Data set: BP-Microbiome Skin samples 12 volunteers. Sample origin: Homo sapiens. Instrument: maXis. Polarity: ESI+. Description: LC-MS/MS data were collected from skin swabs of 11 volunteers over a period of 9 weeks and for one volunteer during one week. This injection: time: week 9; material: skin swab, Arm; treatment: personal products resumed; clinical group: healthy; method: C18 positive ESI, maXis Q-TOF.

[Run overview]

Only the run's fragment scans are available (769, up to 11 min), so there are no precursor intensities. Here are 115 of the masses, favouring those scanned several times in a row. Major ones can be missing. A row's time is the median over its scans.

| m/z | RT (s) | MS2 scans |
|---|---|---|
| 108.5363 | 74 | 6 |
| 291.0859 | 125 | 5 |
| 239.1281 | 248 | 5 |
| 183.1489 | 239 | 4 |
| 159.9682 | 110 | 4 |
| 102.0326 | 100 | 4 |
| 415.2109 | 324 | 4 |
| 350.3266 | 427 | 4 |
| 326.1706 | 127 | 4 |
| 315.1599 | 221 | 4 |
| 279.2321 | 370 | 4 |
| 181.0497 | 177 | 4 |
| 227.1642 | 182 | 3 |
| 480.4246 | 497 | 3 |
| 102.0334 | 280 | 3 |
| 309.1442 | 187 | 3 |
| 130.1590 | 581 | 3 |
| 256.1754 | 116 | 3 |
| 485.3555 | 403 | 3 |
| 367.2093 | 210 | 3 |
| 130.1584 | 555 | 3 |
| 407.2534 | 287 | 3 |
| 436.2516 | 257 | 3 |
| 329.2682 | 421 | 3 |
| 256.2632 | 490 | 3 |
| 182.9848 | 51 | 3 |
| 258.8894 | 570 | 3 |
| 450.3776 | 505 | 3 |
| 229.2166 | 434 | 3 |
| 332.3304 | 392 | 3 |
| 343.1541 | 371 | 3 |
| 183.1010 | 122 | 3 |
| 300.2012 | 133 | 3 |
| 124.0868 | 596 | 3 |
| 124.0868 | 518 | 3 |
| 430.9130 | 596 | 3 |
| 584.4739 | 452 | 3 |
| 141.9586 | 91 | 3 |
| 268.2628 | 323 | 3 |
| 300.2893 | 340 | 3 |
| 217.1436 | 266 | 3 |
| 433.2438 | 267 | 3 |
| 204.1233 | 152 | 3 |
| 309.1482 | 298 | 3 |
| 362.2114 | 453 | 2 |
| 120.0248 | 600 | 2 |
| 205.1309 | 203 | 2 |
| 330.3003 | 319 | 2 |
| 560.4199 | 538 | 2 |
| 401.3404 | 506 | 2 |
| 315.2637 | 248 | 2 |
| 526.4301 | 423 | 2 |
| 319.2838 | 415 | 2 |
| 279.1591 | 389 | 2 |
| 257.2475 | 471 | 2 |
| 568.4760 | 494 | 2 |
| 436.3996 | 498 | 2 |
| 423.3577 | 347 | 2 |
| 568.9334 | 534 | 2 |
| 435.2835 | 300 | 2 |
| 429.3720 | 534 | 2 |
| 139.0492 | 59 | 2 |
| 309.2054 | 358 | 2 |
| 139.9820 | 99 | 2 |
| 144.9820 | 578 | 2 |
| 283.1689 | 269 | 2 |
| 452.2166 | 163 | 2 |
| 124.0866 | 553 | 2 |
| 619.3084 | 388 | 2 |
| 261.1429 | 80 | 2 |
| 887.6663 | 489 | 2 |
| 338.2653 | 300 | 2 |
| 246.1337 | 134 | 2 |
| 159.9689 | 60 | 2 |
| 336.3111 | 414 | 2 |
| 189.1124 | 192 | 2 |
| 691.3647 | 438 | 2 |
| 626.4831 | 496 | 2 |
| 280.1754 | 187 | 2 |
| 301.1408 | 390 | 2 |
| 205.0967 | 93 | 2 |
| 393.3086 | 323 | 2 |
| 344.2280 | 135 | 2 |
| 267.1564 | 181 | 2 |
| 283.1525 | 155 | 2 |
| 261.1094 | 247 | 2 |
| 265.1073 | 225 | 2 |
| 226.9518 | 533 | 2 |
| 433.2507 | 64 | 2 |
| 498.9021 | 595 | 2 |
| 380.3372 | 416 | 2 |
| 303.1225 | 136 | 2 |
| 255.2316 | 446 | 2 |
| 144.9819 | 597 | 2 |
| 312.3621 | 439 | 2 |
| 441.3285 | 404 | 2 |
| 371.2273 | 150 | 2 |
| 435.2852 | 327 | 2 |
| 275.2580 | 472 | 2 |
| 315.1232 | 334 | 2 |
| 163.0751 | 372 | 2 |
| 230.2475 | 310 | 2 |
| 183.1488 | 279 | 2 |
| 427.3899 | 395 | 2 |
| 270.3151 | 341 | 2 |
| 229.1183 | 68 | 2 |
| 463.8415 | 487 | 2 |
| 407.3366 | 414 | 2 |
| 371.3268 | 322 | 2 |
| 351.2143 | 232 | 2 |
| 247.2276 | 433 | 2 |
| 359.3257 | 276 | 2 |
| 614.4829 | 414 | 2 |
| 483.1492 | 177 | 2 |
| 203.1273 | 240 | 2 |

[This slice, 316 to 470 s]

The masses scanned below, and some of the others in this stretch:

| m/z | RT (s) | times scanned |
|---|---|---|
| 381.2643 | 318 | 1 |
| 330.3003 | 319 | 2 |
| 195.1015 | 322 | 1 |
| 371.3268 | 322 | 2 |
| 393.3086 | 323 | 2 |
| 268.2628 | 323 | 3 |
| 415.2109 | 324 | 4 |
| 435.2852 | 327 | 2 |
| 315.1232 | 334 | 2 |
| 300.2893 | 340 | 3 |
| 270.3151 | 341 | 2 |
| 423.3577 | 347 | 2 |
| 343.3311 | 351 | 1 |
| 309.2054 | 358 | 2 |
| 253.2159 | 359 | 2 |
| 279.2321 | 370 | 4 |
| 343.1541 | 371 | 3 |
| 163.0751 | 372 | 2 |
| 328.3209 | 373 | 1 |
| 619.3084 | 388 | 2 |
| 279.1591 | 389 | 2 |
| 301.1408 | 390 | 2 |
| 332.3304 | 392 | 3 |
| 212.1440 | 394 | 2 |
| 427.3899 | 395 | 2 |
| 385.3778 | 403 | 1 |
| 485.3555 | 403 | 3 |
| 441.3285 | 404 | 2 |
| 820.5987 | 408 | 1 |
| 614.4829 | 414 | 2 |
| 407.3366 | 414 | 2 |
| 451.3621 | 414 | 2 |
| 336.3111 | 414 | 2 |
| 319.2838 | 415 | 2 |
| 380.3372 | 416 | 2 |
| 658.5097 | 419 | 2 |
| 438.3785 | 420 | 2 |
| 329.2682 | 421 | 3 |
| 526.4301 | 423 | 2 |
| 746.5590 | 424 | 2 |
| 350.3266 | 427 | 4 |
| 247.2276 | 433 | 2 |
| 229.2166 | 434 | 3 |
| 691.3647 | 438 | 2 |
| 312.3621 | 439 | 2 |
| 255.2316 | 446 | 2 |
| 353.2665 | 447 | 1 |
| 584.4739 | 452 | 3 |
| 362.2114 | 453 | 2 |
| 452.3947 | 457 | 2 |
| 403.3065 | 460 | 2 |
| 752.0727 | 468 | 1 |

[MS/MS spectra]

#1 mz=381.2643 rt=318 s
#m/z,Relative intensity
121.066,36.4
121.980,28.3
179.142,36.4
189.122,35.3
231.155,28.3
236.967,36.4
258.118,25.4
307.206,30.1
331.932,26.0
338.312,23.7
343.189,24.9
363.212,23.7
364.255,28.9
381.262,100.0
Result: Ion formula probably C20H38NaO5+. This ion alone may not settle the call. Some main peaks are unassigned, so the spectrum may be mixed.

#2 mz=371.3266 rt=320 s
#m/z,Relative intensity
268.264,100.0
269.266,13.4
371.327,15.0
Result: The ion is C21H43N2O3+.
Peaks:
371.327 C21H43N2O3+ (precursor)
268.264 C17H34NO+

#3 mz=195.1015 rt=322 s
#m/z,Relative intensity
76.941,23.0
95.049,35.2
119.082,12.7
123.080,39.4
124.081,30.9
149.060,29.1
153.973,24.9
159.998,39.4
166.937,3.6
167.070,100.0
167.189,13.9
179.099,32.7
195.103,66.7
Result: Likely formula C11H14O3 ([M+H]+, ion C11H15O3+).
Peaks:
195.103 C11H15O3+ (precursor)
167.070 C9H11O3+
149.060 C9H9O2+
123.080 C8H11O+
95.049 C6H7O+

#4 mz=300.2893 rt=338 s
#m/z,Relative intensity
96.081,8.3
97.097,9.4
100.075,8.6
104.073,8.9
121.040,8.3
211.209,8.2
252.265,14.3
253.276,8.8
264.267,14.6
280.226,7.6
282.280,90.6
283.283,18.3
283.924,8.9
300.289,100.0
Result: Likely formula C18H37NO2 ([M+H]+, ion C18H38NO2+).
Peaks:
300.289 C18H38NO2+ (precursor)
282.280 C18H36NO+
264.267 C18H34N+
100.075 C5H10NO+
96.081 C6H10N+

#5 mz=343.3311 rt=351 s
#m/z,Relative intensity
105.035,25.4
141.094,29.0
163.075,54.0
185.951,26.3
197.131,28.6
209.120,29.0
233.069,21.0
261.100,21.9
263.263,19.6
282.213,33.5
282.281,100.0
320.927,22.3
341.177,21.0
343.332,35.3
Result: Ion formula probably C20H43N2O2+. This scan alone may not settle the call. Some main peaks are unassigned, so the spectrum may be mixed.

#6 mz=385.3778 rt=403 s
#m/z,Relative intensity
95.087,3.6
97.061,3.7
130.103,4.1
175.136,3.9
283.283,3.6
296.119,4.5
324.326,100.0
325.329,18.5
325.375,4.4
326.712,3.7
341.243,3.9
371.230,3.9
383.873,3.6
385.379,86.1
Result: Likely formula C23H48N2O2 ([M+H]+, ion C23H49N2O2+). This scan alone may not settle the call.
Peaks:
385.379 C23H49N2O2+ (precursor)
324.326 C21H42NO+
Structure candidates for C23H48N2O2 [M+H]+, most likely first:
N,N-dimethyl-3-(octadecanoylamino)propan-1-amine oxide, CCCCCCCCCCCCCCCCCC(=O)NCCC[N+](C)(C)[O-] 0.17
not listed 0.83

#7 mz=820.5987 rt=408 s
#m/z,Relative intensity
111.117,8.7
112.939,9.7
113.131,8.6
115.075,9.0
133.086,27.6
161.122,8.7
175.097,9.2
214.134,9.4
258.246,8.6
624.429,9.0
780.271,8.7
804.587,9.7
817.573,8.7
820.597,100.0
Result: Low-mass fragments fit 113.131 C8H17+, 111.117 C8H15+. No confident formula. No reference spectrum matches.

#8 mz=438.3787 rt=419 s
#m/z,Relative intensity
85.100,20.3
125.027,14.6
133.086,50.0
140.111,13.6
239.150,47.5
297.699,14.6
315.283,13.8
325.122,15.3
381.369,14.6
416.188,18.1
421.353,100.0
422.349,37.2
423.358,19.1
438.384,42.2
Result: The ion is C23H52NO6+. This scan alone may not settle the call.

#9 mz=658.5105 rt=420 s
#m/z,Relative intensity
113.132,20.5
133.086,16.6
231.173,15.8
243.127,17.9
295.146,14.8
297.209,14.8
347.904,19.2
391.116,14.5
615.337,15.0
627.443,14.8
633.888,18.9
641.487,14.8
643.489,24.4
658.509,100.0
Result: Ion formula probably C33H72NO11+. This scan alone may not settle the call.

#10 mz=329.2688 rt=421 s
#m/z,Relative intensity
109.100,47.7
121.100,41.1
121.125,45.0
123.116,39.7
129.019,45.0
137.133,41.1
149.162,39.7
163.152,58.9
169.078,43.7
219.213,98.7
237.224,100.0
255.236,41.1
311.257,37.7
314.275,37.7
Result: Ion formula probably C19H37O4+. Some main peaks are unassigned, so the spectrum may be mixed.

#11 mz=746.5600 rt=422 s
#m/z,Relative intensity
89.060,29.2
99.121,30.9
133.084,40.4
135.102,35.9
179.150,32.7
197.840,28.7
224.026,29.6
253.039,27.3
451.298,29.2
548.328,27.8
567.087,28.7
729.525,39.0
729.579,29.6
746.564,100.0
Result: Ion formula probably C37H80NO13+. This scan alone may not settle the call.

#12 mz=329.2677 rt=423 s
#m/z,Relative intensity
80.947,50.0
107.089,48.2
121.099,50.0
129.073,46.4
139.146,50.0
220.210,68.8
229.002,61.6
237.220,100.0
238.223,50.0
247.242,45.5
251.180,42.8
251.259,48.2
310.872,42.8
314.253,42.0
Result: Ion formula probably C19H37O4+. Some main peaks are unassigned, so the spectrum may be mixed.

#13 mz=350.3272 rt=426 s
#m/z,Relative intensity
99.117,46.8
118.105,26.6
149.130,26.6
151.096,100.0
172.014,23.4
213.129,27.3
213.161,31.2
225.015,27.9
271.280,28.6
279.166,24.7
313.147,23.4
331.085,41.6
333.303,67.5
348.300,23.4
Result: [M+NH4]+ of C19H40O4; probably 2-[2-(2-tridecoxyethoxy)ethoxy]ethanol, CCCCCCCCCCCCCOCCOCCOCCO or a near isomer.

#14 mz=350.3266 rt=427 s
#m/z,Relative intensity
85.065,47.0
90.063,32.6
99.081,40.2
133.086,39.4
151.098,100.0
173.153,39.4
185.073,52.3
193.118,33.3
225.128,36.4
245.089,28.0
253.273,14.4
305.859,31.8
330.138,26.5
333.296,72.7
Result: Ion formula probably C19H44NO4+. This scan alone may not settle the call.

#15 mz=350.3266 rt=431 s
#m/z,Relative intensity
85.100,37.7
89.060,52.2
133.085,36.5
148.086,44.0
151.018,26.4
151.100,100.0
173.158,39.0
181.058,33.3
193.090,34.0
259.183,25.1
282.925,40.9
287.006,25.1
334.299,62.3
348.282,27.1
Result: Ion formula probably C19H44NO4+. Some main peaks are unassigned, so the spectrum may be mixed.

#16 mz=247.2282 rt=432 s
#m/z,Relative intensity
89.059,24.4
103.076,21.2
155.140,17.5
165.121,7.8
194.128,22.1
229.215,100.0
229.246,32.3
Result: Ion formula probably C14H31O3+. This scan alone may not settle the call.
Peaks:
229.215 C14H29O2+
103.076 C5H11O2+

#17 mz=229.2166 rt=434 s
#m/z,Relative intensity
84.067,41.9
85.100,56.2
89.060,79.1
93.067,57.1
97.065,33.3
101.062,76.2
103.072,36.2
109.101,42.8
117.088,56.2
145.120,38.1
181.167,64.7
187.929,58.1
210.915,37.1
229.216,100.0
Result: Likely formula C14H28O2 ([M+H]+, ion C14H29O2+). Some main peaks are unassigned, so the spectrum may be mixed.

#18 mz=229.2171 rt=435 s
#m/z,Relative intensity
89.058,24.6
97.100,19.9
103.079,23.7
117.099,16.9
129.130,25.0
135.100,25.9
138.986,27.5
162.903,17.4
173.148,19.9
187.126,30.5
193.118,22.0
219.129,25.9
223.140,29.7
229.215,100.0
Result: The ion is C14H29O2+. This scan alone may not settle the call. Some main peaks are unassigned, so the spectrum may be mixed.

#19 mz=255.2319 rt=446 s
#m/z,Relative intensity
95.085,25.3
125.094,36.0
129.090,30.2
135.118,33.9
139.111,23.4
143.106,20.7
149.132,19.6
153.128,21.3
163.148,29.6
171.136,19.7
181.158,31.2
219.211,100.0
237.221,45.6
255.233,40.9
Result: Probably FA 16:1, C16H30O2, as [M+H]+.
Peaks:
255.233 C16H31O2+ (precursor)
237.221 C16H29O+
219.211 C16H27+
181.158 C12H21O+
171.136 C10H19O2+
153.128 C10H17O+
143.106 C8H15O2+
139.111 C9H15O+
135.118 C10H15+
129.090 C7H13O2+
95.085 C7H11+

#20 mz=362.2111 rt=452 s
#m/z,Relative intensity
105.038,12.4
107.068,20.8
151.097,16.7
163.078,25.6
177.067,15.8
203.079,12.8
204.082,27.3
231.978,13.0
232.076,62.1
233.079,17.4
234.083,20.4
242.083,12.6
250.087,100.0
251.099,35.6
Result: [M+H]+ of C24H27NO2; best candidate, uncertain: Octocrylene, CCCCC(CC)COC(=O)C(C#N)=C(c1ccccc1)c1ccccc1. Some main peaks are unassigned, so the spectrum may be mixed.

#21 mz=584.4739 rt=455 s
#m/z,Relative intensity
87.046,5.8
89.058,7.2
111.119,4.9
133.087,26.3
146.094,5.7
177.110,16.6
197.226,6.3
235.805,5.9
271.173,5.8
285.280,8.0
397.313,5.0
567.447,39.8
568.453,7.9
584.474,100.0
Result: [M+NH4]+ of C30H62O9; probably CCCCCCCCCCCCCCOCCOCCOCCOCCOCCOCCOCCOCCO or a near isomer.

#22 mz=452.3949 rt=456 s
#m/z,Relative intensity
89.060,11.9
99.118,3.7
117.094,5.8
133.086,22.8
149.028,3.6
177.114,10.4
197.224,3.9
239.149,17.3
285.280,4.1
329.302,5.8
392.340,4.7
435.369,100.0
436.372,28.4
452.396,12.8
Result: [M+NH4]+ of C24H50O6; a weak lead is CCCCCCCCCCCCCCOCCOCCOCCOCCOCCO or something close to it. Class: Organooxygen compounds.
Peaks:
452.396 C24H54NO6+ (precursor)
435.369 C24H51O6+
392.340 C21H46NO5+
239.149 C10H23O6+

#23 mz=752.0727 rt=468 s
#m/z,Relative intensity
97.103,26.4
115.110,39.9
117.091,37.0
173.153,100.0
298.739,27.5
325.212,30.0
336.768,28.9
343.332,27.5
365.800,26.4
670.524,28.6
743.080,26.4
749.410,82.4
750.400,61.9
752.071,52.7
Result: Low-mass fragments fit 97.103 C7H13+. No confident formula. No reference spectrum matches.

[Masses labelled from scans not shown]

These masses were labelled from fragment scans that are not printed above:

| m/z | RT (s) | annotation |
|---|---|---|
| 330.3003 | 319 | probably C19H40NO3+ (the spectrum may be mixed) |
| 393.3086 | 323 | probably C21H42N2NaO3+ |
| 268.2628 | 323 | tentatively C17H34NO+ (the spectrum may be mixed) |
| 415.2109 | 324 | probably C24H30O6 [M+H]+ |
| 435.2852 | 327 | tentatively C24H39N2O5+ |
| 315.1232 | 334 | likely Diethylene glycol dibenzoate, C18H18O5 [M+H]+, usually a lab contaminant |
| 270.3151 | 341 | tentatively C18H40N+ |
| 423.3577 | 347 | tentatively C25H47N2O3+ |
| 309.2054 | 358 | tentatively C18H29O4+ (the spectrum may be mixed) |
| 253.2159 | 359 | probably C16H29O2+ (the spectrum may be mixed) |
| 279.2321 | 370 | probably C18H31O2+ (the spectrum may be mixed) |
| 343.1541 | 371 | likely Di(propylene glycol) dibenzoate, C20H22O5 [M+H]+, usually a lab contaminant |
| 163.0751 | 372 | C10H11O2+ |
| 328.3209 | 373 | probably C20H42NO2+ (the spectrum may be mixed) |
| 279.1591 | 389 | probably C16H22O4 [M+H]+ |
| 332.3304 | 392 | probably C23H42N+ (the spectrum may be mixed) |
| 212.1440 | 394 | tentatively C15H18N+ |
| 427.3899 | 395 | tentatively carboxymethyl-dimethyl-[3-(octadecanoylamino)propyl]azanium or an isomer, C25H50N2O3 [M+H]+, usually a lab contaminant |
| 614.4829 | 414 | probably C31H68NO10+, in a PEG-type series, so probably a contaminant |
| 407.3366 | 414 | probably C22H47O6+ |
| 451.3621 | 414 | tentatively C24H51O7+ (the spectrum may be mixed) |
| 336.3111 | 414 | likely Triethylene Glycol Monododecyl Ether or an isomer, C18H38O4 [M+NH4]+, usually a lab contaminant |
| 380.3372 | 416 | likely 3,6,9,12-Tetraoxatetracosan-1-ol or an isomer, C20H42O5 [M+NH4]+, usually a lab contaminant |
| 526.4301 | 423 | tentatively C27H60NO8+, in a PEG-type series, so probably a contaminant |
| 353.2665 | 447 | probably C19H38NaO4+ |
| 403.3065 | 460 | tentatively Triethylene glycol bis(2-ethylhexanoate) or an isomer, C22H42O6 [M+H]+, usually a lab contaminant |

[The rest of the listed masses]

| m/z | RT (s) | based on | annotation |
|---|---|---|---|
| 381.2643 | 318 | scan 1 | tentatively C20H38NaO5+ (the spectrum may be mixed) |
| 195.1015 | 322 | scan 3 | probably C11H14O3 [M+H]+ |
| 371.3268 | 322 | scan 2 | C21H43N2O3+ |
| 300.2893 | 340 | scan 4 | probably C18H37NO2 [M+H]+ |
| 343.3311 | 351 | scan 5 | tentatively C20H43N2O2+ (the spectrum may be mixed) |
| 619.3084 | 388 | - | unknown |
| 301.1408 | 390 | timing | probably [M+Na]+ of the molecule that gives 279.1591 (C16H22O4) |
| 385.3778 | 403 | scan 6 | probably C23H48N2O2 [M+H]+ |
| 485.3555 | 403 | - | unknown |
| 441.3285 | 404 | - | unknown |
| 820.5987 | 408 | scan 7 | unknown |
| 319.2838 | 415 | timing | probably [M+H]+ of the molecule that gives 336.3111 (likely Triethylene Glycol Monododecyl Ether or an isomer), usually a lab contaminant |
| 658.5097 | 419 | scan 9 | tentatively C33H72NO11+, in a PEG-type series, so probably a contaminant |
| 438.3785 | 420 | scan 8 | probably C23H52NO6+, in a PEG-type series, so probably a contaminant |
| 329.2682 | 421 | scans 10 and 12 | tentatively C19H37O4+ (the spectrum may be mixed) |
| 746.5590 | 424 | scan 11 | tentatively C37H80NO13+ |
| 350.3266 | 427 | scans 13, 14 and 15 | likely 2-[2-(2-tridecoxyethoxy)ethoxy]ethanol or an isomer, C19H40O4 [M+NH4]+, usually a lab contaminant |
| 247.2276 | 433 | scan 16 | tentatively C14H31O3+ |
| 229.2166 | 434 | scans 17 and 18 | probably C14H28O2 [M+H]+ (the spectrum may be mixed) |
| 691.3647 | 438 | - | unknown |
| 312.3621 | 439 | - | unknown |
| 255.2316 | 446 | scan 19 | likely FA 16:1, C16H30O2 [M+H]+ |
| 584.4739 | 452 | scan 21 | likely CCCCCCCCCCCCCCOCCOCCOCCOCCOCCOCCOCCOCCO or an isomer, C30H62O9 [M+NH4]+, usually a lab contaminant |
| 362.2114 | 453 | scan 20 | tentatively Octocrylene, C24H27NO2 [M+H]+ (the spectrum may be mixed), usually a lab contaminant |
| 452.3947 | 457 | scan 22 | tentatively CCCCCCCCCCCCCCOCCOCCOCCOCCOCCO or an isomer, C24H50O6 [M+NH4]+, usually a lab contaminant |
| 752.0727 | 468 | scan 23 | unknown |

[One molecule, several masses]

- At 389 s, 2 masses probably come from one molecule, C16H22O4: 279.1591 [M+H]+ and 301.1408 [M+Na]+.
- At 414 s, 2 masses probably come from one molecule, likely Triethylene Glycol Monododecyl Ether or an isomer (C18H38O4), usually a lab contaminant: 336.3111 [M+NH4]+ and 319.2838 [M+H]+.